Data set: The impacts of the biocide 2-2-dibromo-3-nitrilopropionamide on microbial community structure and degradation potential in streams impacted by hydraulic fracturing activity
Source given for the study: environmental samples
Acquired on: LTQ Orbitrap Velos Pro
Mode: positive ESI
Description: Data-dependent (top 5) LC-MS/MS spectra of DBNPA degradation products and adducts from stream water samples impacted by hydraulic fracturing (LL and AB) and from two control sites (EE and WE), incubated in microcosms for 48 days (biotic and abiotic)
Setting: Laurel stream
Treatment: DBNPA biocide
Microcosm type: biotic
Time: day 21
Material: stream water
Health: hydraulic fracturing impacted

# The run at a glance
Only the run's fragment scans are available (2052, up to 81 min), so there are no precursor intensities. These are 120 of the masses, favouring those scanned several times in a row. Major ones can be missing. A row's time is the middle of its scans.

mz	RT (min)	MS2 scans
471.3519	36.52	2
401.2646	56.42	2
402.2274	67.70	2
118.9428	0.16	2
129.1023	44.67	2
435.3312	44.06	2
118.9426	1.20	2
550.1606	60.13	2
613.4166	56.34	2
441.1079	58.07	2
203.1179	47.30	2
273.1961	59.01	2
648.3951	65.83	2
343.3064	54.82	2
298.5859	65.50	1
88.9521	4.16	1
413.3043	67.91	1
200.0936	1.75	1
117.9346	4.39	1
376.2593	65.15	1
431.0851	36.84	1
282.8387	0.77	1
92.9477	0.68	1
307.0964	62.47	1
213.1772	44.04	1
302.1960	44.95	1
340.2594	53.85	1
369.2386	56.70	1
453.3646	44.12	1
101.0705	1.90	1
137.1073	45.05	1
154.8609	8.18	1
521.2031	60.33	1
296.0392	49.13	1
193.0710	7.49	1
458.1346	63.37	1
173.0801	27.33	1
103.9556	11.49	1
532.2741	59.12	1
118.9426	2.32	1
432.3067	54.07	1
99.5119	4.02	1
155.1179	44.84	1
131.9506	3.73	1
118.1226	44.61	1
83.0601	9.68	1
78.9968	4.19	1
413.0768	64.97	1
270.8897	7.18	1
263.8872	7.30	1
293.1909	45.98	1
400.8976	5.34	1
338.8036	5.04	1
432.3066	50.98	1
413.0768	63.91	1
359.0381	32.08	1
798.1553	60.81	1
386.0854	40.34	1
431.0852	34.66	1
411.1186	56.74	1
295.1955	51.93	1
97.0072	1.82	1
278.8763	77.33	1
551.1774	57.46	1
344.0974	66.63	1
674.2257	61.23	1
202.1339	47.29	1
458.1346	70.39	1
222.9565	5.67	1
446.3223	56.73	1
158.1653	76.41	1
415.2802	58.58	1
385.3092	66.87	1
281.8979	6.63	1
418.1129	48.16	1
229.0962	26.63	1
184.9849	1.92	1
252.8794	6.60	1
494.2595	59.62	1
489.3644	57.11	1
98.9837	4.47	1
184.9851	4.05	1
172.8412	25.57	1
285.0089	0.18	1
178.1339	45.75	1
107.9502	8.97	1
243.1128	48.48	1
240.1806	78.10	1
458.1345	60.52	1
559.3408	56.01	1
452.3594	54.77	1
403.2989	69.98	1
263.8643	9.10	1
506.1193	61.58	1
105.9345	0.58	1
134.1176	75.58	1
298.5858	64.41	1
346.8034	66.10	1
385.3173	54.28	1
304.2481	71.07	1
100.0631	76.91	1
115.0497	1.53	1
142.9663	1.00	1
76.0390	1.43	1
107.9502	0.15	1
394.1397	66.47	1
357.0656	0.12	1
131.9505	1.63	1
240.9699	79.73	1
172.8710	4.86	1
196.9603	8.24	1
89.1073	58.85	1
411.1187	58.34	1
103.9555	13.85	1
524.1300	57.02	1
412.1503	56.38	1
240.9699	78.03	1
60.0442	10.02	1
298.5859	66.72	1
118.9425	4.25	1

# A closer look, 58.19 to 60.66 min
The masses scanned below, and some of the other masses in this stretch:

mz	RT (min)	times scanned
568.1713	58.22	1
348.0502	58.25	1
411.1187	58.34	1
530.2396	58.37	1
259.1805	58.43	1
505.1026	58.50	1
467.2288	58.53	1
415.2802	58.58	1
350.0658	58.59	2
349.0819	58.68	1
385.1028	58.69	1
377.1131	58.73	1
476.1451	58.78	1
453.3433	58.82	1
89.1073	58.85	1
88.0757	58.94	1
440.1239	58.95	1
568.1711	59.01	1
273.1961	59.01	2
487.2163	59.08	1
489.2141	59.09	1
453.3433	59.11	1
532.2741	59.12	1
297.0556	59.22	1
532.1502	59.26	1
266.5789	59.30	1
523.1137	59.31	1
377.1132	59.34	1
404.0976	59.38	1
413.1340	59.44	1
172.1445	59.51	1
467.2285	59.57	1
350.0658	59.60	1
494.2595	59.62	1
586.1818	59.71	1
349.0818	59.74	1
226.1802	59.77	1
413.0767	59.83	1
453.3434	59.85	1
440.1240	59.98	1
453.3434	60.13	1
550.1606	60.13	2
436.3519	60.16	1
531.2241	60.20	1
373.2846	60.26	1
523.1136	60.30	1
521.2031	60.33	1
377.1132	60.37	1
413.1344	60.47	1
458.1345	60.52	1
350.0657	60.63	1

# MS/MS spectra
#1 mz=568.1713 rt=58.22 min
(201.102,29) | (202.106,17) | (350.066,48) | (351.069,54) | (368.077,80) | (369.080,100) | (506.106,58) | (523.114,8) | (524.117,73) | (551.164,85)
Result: Formula only (level 4): C24H22FN9O7, [M+H]+.
Peak assignments:
  506.106 = C22H15FN8O6+•
  523.114 = C22H16FN8O7+ loss of C2H7N
  524.117 = C22H17FN8O7+•
  551.164 = C24H22FN9O6+•

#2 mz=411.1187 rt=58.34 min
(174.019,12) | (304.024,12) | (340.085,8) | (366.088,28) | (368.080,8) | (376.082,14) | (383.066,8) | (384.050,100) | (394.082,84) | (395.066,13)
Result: Likely metal adduct ion. Confidence 0.57.

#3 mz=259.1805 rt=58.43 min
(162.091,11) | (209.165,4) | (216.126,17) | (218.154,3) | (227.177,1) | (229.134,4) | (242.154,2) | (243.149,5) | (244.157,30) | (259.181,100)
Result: Likely formula C16H22N2O ([M+H]+, ion C16H23N2O+). Confidence 0.70.
Peak assignments:
  162.091 = C10H12NO+ loss of C6H11N
  209.165 = C12H21N2O+ loss of C4H2
  216.126 = C13H16N2O+•
  218.154 = C14H20NO+ loss of C2H3N
  229.134 = C14H17N2O+ loss of C2H6
  242.154 = C16H20NO+ loss of NH3
  243.149 = C15H19N2O+ loss of CH4
  244.157 = C15H20N2O+•
  259.181 = C16H23N2O+ precursor

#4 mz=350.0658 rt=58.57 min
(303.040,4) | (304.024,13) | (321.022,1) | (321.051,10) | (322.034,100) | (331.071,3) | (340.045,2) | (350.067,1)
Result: Neutral losses: C2H4 to 322.034, C2H6O to 304.024. No confident formula. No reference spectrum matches.

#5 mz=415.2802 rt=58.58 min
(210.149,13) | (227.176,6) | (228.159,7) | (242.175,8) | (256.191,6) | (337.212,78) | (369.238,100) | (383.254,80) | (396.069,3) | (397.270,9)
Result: Likely formula C21H38N2O6 ([M+H]+, ion C21H39N2O6+). Confidence 1.00. Class: Fatty Acyls.
Peak assignments:
  210.149 = C12H20NO2+
  227.176 = C12H23N2O2+ loss of C9H16O4
  228.159 = C12H22NO3+ loss of C9H17NO3
  242.175 = C13H24NO3+ loss of C8H15NO3
  256.191 = C14H26NO3+ loss of C7H13NO3
  337.212 = C18H29N2O4+
  369.238 = C19H33N2O5+ loss of C2H6O
  383.254 = C20H35N2O5+ loss of CH4O
  397.270 = C21H37N2O5+ loss of H2O

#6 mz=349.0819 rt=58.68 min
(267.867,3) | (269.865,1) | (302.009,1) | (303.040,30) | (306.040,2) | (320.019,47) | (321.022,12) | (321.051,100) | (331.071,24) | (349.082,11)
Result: Neutral losses: H2O to 331.071, C2H4 to 321.051, C2H6O to 303.040. No confident formula. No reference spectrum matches.

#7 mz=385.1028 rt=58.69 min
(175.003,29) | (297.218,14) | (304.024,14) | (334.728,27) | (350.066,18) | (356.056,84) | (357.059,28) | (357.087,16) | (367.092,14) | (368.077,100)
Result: Neutral losses: NH3 to 368.077, H2O to 367.092, H2O + NH3 to 350.066. No confident formula. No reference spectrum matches.

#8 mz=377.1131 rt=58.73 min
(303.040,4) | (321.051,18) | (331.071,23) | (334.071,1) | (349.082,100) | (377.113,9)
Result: Neutral losses: C2H4 to 349.082, C2H6O to 331.071, C4H8 to 321.051. Ranked ion formulas (unconfirmed): C21H17N2O5+ 0.44. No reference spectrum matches.

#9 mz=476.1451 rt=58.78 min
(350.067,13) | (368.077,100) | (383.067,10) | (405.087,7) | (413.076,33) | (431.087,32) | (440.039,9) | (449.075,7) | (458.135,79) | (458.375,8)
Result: Neutral losses: H2O to 458.135, C2H7N to 431.087. Ranked ion formulas (unconfirmed): C25H22N3O7+ 0.30. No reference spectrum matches.

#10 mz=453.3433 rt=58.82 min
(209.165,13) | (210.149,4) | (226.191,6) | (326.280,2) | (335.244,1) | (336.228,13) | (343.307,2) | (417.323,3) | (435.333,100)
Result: Tentatively O=C1CCCCC(=O)NCCCCCCNC(=O)CCCCC(=O)NCCCCCCN1 (C24H44N4O4, [M+H]+). Confidence 0.64. Class: Lactams.
Possible structures for C24H44N4O4 [M+H]+ (probability):
  O=C1CCCCC(=O)NCCCCCCNC(=O)CCCCC(=O)NCCCCCCN1, p=0.64
  O=C1CCCCCNC(=O)CCCCCNC(=O)CCCCCNC(=O)CCCCCN1, p=0.08
  other, p=0.28
Peak assignments:
  209.165 = C12H21N2O+
  226.191 = C12H24N3O+
  336.228 = C18H30N3O3+ loss of C6H15NO
  435.333 = C24H43N4O3+ loss of H2O

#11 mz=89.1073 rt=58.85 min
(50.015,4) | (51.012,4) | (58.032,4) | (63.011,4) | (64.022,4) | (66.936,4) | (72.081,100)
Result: Likely formula C4H12N2 ([M+H]+, ion C4H13N2+). Confidence 0.99. Class: Organonitrogen compounds.
Possible structures for C4H12N2 [M+H]+ (probability):
  Putrescine, NCCCCN, p=0.47
  1,1-Dimethylethylenediamine, CN(C)CCN, p=0.05
  other, p=0.48
Peak assignments:
  72.081 = C4H10N+ loss of NH3

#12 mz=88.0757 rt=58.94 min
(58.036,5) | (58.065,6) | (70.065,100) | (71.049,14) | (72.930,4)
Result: Ion formula C4H10NO+; adduct and structure open. Confidence 0.91.
Possible structures for C4H9NO [M+H]+ (probability):
  3-methylazetidin-2-ol, CC1CNC1O, p=0.05
  3-aminobut-3-en-2-ol, C=C(N)C(C)O, p=0.05
  2-(1-Aziridinyl)ethanol, OCCN1CC1, p=0.05
  2-aminobut-3-en-2-ol, C=CC(C)(N)O, p=0.04
  other, p=0.81
Peak assignments:
  58.065 = C3H8N+ loss of CH2O
  70.065 = C4H8N+ loss of H2O
  71.049 = C4H7O+ loss of NH3

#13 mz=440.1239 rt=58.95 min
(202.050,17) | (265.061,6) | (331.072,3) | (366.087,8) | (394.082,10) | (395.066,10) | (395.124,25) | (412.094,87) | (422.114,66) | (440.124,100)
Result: Likely formula C25H17N3O5 ([M+H]+, ion C25H18N3O5+). Confidence 0.92.
Peak assignments:
  202.050 = C11H8NO3+
  265.061 = C15H9N2O3+ loss of C10H9NO2
  366.087 = C22H12N3O3+ loss of C3H6O2
  394.082 = C23H12N3O4+ loss of C2H6O
  395.124 = C24H17N3O3+•
  412.094 = C23H14N3O5+ loss of C2H4
  422.114 = C25H16N3O4+ loss of H2O
  440.124 = C25H18N3O5+ precursor

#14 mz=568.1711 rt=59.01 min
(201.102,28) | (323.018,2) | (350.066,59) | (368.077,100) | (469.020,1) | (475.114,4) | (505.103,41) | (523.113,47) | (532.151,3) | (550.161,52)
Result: Neutral losses: H2O to 550.161, C2H7N to 523.113. Ranked ion formulas (unconfirmed): C31H26N3O8+ 0.24. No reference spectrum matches.

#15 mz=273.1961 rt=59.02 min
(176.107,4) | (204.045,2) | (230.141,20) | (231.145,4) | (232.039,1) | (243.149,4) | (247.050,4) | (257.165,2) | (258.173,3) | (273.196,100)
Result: Likely formula C17H24N2O ([M+H]+, ion C17H25N2O+). Confidence 0.82.
Peak assignments:
  176.107 = C11H14NO+ loss of C6H11N
  230.141 = C14H18N2O+•
  243.149 = C15H19N2O+ loss of C2H6
  257.165 = C16H21N2O+ loss of CH4
  258.173 = C16H22N2O+•
  273.196 = C17H25N2O+ precursor

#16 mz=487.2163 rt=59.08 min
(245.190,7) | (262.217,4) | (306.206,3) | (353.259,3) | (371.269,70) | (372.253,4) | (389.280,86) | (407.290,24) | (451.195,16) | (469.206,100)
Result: Neutral losses: H2O to 469.206, 2 H2O to 451.195. No confident formula. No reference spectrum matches.

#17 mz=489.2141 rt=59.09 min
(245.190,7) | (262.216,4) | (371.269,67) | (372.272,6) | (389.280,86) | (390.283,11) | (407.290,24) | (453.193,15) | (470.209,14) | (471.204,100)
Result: Neutral losses: H2O to 471.204, 2 H2O to 453.193. No confident formula. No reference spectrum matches.

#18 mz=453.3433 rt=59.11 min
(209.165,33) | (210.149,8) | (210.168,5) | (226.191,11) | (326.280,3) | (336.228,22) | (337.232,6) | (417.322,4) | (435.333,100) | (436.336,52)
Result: Ion formula C24H45N4O4+; adduct and structure open. Confidence 1.00. Class: Lactams.
Peak assignments:
  209.165 = C12H21N2O+
  210.149 = C12H20NO2+
  226.191 = C12H24N3O+
  336.228 = C18H30N3O3+ loss of C6H15NO
  417.322 = C24H41N4O2+ loss of 2 H2O
  435.333 = C24H43N4O3+ loss of H2O

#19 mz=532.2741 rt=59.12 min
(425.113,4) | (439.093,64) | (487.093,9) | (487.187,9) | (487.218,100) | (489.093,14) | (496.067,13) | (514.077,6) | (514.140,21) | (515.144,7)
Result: Best ion formula, uncertain: C32H39ClN3O2+. Some main peaks are unassigned, so the spectrum may be mixed.

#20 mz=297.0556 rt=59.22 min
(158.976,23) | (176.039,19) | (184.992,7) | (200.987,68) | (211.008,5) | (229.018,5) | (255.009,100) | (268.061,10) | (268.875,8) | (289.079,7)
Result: imazalil, C14H14Cl2N2O, [M+H]+, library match (level 2). SMILES C=CCOC(Cn1ccnc1)c1ccc(Cl)cc1Cl Isomers are not excluded.
Peak assignments:
  158.976 = C7H5Cl2+ loss of C7H10N2O
  176.039 = C11H9Cl+•
  184.992 = C9H7Cl2+ loss of C5H8N2O
  200.987 = C9H7Cl2O+ loss of C5H8N2
  211.008 = C11H9Cl2+ loss of C3H6N2O
  229.018 = C11H11Cl2O+ from *CC(OCC=C)c1ccc(Cl)cc1Cl
  255.009 = C11H9Cl2N2O+ loss of C3H6

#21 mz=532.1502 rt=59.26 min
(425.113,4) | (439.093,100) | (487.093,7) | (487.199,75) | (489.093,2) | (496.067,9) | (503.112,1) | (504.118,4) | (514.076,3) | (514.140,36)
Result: Best ion formula, uncertain: C31H22N3O6+. Confidence 0.73.
Possible structures for C31H21N3O6 [M+H]+ (probability):
  O=C(O)c1ccccc1C(=O)c1ccc(O)c(N=Nc2c(O)c(C(=O)Nc3ccccc3)cc3ccccc23)c1, p=0.14
  other, p=0.86
Peak assignments:
  425.113 = C25H17N2O5+ loss of C6H5NO
  439.093 = C25H15N2O6+ loss of C6H7N
  487.093 = C29H15N2O6+ loss of C2H7N
  514.140 = C31H20N3O5+ loss of H2O

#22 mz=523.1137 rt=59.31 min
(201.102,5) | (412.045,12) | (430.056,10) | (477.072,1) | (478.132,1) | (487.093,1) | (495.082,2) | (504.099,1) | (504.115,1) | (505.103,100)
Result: Neutral losses: H2O to 505.103. Ranked ion formulas (unconfirmed): C29H19N2O8+ 0.73; C24H22F3N2O6S+ 0.13. If right, neutral C29H18N2O8, [M+H]+. If C29H19N2O8+: fragment formulas: 505.103 C29H17N2O7+, 430.056 C23H12NO8+. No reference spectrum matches.

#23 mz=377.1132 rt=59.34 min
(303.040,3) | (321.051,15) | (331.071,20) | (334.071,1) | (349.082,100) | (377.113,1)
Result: Neutral losses: C2H4 to 349.082, C2H6O to 331.071, C4H8 to 321.051. Ranked ion formulas (unconfirmed): C21H17N2O5+ 0.44. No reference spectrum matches.

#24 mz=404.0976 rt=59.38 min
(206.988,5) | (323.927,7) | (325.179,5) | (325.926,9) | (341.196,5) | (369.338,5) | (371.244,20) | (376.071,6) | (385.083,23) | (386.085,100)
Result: Ranked ion formulas (unconfirmed): C19H18NO9+ 0.33. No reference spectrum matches.

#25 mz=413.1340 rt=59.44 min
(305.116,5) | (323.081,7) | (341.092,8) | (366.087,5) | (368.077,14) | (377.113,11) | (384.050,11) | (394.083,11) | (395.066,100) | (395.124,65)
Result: Neutral losses: H2O to 395.124, 2 H2O to 377.113, C2H7N to 368.077. No confident formula. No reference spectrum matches.

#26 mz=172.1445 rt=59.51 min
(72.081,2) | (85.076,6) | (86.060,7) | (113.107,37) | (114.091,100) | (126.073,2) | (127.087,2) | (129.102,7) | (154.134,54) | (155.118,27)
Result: Likely formula C8H17N3O ([M+H]+, ion C8H18N3O+). Confidence 0.89. Class: Carboxylic acids and derivatives.
Peak assignments:
  85.076 = C4H9N2+ loss of C4H9NO
  86.060 = C4H8NO+ loss of C4H10N2
  113.107 = C6H13N2+ loss of C2H5NO
  114.091 = C6H12NO+ loss of C2H6N2
  129.102 = C6H13N2O+ loss of C2H5N
  154.134 = C8H16N3+ loss of H2O
  155.118 = C8H15N2O+ loss of NH3

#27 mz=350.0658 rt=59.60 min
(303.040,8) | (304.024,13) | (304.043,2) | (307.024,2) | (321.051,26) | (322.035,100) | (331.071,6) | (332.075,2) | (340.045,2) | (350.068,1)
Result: Neutral losses: C2H4 to 322.035, C2H6O to 304.024. No confident formula. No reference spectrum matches.

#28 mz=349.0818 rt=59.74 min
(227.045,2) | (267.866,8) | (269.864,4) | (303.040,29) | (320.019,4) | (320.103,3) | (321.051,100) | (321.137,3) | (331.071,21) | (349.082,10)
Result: Neutral losses: H2O to 331.071, C2H4 to 321.051, C2H6O to 303.040. Ranked ion formulas (unconfirmed): C19H13N2O5+ 0.73. If right, neutral C19H12N2O5, [M+H]+. If C19H13N2O5+: peaks explained: 331.071 C19H11N2O4+, 321.051 C17H9N2O5+. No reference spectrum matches.

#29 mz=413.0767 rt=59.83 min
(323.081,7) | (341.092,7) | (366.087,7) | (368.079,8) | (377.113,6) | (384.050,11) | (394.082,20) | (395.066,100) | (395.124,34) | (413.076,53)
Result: Likely formula C23H12N2O6 ([M+H]+, ion C23H13N2O6+). Confidence 0.72.
Peak assignments:
  323.081 = C21H11N2O2+ loss of C2H2O4
  341.092 = C21H13N2O3+ loss of C2O3
  413.076 = C23H13N2O6+ precursor

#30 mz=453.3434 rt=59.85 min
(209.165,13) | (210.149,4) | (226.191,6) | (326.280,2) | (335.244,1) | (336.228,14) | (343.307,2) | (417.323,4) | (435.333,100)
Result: Tentatively O=C1CCCCC(=O)NCCCCCCNC(=O)CCCCC(=O)NCCCCCCN1 (C24H44N4O4, [M+H]+). Confidence 0.64.
Possible structures for C24H44N4O4 [M+H]+ (probability):
  O=C1CCCCC(=O)NCCCCCCNC(=O)CCCCC(=O)NCCCCCCN1, p=0.64
  O=C1CCCCCNC(=O)CCCCCNC(=O)CCCCCNC(=O)CCCCCN1, p=0.08
  other, p=0.28
Peak assignments:
  209.165 = C12H21N2O+
  226.191 = C12H24N3O+
  336.228 = C18H30N3O3+ loss of C6H15NO
  435.333 = C24H43N4O3+ loss of H2O

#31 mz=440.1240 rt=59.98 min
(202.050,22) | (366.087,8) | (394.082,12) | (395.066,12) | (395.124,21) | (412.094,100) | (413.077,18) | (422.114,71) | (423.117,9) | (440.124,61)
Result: Likely formula C25H17N3O5 ([M+H]+, ion C25H18N3O5+). Confidence 0.92.
Peak assignments:
  202.050 = C11H8NO3+
  366.087 = C22H12N3O3+ loss of C3H6O2
  394.082 = C23H12N3O4+ loss of C2H6O
  395.124 = C24H17N3O3+•
  412.094 = C23H14N3O5+ loss of C2H4
  422.114 = C25H16N3O4+ loss of H2O
  440.124 = C25H18N3O5+ precursor

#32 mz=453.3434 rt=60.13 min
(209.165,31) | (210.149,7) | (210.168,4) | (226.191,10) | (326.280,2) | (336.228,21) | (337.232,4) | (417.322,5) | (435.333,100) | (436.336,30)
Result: Ion formula C24H45N4O4+; adduct and structure open. Confidence 1.00. Class: Lactams.
Peak assignments:
  209.165 = C12H21N2O+
  210.149 = C12H20NO2+
  226.191 = C12H24N3O+
  336.228 = C18H30N3O3+ loss of C6H15NO
  417.322 = C24H41N4O2+ loss of 2 H2O
  435.333 = C24H43N4O3+ loss of H2O

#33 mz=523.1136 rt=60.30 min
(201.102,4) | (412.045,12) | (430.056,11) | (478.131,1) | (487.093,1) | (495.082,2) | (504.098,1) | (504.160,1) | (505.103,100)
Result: Neutral losses: H2O to 505.103. Ranked ion formulas (unconfirmed): C29H19N2O8+ 0.38. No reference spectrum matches.

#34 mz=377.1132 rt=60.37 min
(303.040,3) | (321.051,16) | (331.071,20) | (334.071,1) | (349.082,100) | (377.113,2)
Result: Neutral losses: C2H4 to 349.082, C2H6O to 331.071, C4H8 to 321.051. Ranked ion formulas (unconfirmed): C21H17N2O5+ 0.45. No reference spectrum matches.

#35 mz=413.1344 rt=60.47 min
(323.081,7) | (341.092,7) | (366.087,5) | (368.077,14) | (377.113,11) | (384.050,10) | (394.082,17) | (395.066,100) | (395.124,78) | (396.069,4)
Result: Neutral losses: H2O to 395.124, 2 H2O to 377.113, C2H7N to 368.077. No confident formula. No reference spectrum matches.

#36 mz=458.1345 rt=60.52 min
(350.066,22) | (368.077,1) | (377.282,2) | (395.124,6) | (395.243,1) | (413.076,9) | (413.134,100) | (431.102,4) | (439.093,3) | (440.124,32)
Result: Neutral losses: H2O to 440.124. Ranked ion formulas (unconfirmed): C25H20N3O6+ 0.61. If right, neutral C25H19N3O6, [M+H]+. If C25H20N3O6+: fragments: 440.124 C25H18N3O5+, 413.076 C23H13N2O6+, 350.066 C19H12NO6+. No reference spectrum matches.

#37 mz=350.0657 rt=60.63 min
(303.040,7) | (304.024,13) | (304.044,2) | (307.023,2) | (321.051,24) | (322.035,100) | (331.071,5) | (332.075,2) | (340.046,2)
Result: Neutral losses: C2H4 to 322.035, C2H6O to 304.024. No confident formula. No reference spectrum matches.

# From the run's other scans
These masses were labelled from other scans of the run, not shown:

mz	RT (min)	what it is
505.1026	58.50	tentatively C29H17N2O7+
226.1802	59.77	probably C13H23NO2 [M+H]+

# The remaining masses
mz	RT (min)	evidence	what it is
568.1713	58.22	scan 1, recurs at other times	probably C24H22FN9O7 [M+H]+ (perhaps background, or a peak's tail)
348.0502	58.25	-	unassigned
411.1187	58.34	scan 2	probably a metal adduct ion
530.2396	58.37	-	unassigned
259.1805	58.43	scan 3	probably C16H22N2O [M+H]+
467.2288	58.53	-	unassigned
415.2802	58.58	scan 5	probably C21H38N2O6 [M+H]+
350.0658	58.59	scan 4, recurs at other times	unassigned (perhaps background, or a peak's tail)
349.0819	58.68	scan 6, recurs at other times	unassigned (perhaps background, or a peak's tail)
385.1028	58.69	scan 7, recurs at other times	unassigned (perhaps background, or a peak's tail)
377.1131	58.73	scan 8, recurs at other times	unassigned (perhaps background, or a peak's tail)
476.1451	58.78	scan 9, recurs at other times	unassigned (perhaps background, or a peak's tail)
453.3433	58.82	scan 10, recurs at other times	tentatively O=C1CCCCC(=O)NCCCCCCNC(=O)CCCCC(=O)NCCCCCCN1, C24H44N4O4 [M+H]+, usually a lab contaminant (perhaps background, or a peak's tail)
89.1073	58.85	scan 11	probably C4H12N2 [M+H]+
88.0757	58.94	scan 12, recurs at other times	C4H10NO+ (perhaps background, or a peak's tail)
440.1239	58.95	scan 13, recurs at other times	probably C25H17N3O5 [M+H]+ (perhaps background, or a peak's tail)
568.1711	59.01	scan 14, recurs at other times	unassigned (perhaps background, or a peak's tail)
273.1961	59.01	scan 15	probably C17H24N2O [M+H]+
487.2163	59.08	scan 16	unassigned
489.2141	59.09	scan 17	unassigned
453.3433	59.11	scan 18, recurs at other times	C24H45N4O4+ (perhaps background, or a peak's tail)
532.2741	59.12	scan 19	tentatively C32H39ClN3O2+ (the spectrum may be mixed)
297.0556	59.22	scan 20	putatively imazalil, C14H14Cl2N2O [M+H]+
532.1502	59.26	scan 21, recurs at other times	tentatively C31H22N3O6+ (perhaps background, or a peak's tail)
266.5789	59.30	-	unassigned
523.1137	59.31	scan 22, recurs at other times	unassigned (perhaps background, or a peak's tail)
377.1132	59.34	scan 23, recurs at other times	unassigned (perhaps background, or a peak's tail)
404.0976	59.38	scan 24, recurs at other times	unassigned (perhaps background, or a peak's tail)
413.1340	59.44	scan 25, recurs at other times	unassigned (perhaps background, or a peak's tail)
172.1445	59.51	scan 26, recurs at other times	probably C8H17N3O [M+H]+ (perhaps background, or a peak's tail)
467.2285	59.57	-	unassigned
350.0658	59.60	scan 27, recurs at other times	unassigned (perhaps background, or a peak's tail)
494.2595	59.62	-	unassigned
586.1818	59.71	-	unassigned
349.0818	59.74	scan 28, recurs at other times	unassigned (perhaps background, or a peak's tail)
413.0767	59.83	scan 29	probably C23H12N2O6 [M+H]+
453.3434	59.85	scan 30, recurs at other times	tentatively O=C1CCCCC(=O)NCCCCCCNC(=O)CCCCC(=O)NCCCCCCN1, C24H44N4O4 [M+H]+, usually a lab contaminant (perhaps background, or a peak's tail)
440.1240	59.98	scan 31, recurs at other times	probably C25H17N3O5 [M+H]+ (perhaps background, or a peak's tail)
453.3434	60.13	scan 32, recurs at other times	C24H45N4O4+ (perhaps background, or a peak's tail)
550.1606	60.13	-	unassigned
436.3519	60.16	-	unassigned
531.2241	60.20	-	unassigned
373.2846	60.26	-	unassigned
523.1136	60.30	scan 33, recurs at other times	unassigned (perhaps background, or a peak's tail)
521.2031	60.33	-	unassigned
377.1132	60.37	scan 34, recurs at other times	unassigned (perhaps background, or a peak's tail)
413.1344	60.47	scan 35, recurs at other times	unassigned (perhaps background, or a peak's tail)
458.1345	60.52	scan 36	unassigned
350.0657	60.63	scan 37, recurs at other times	unassigned (perhaps background, or a peak's tail)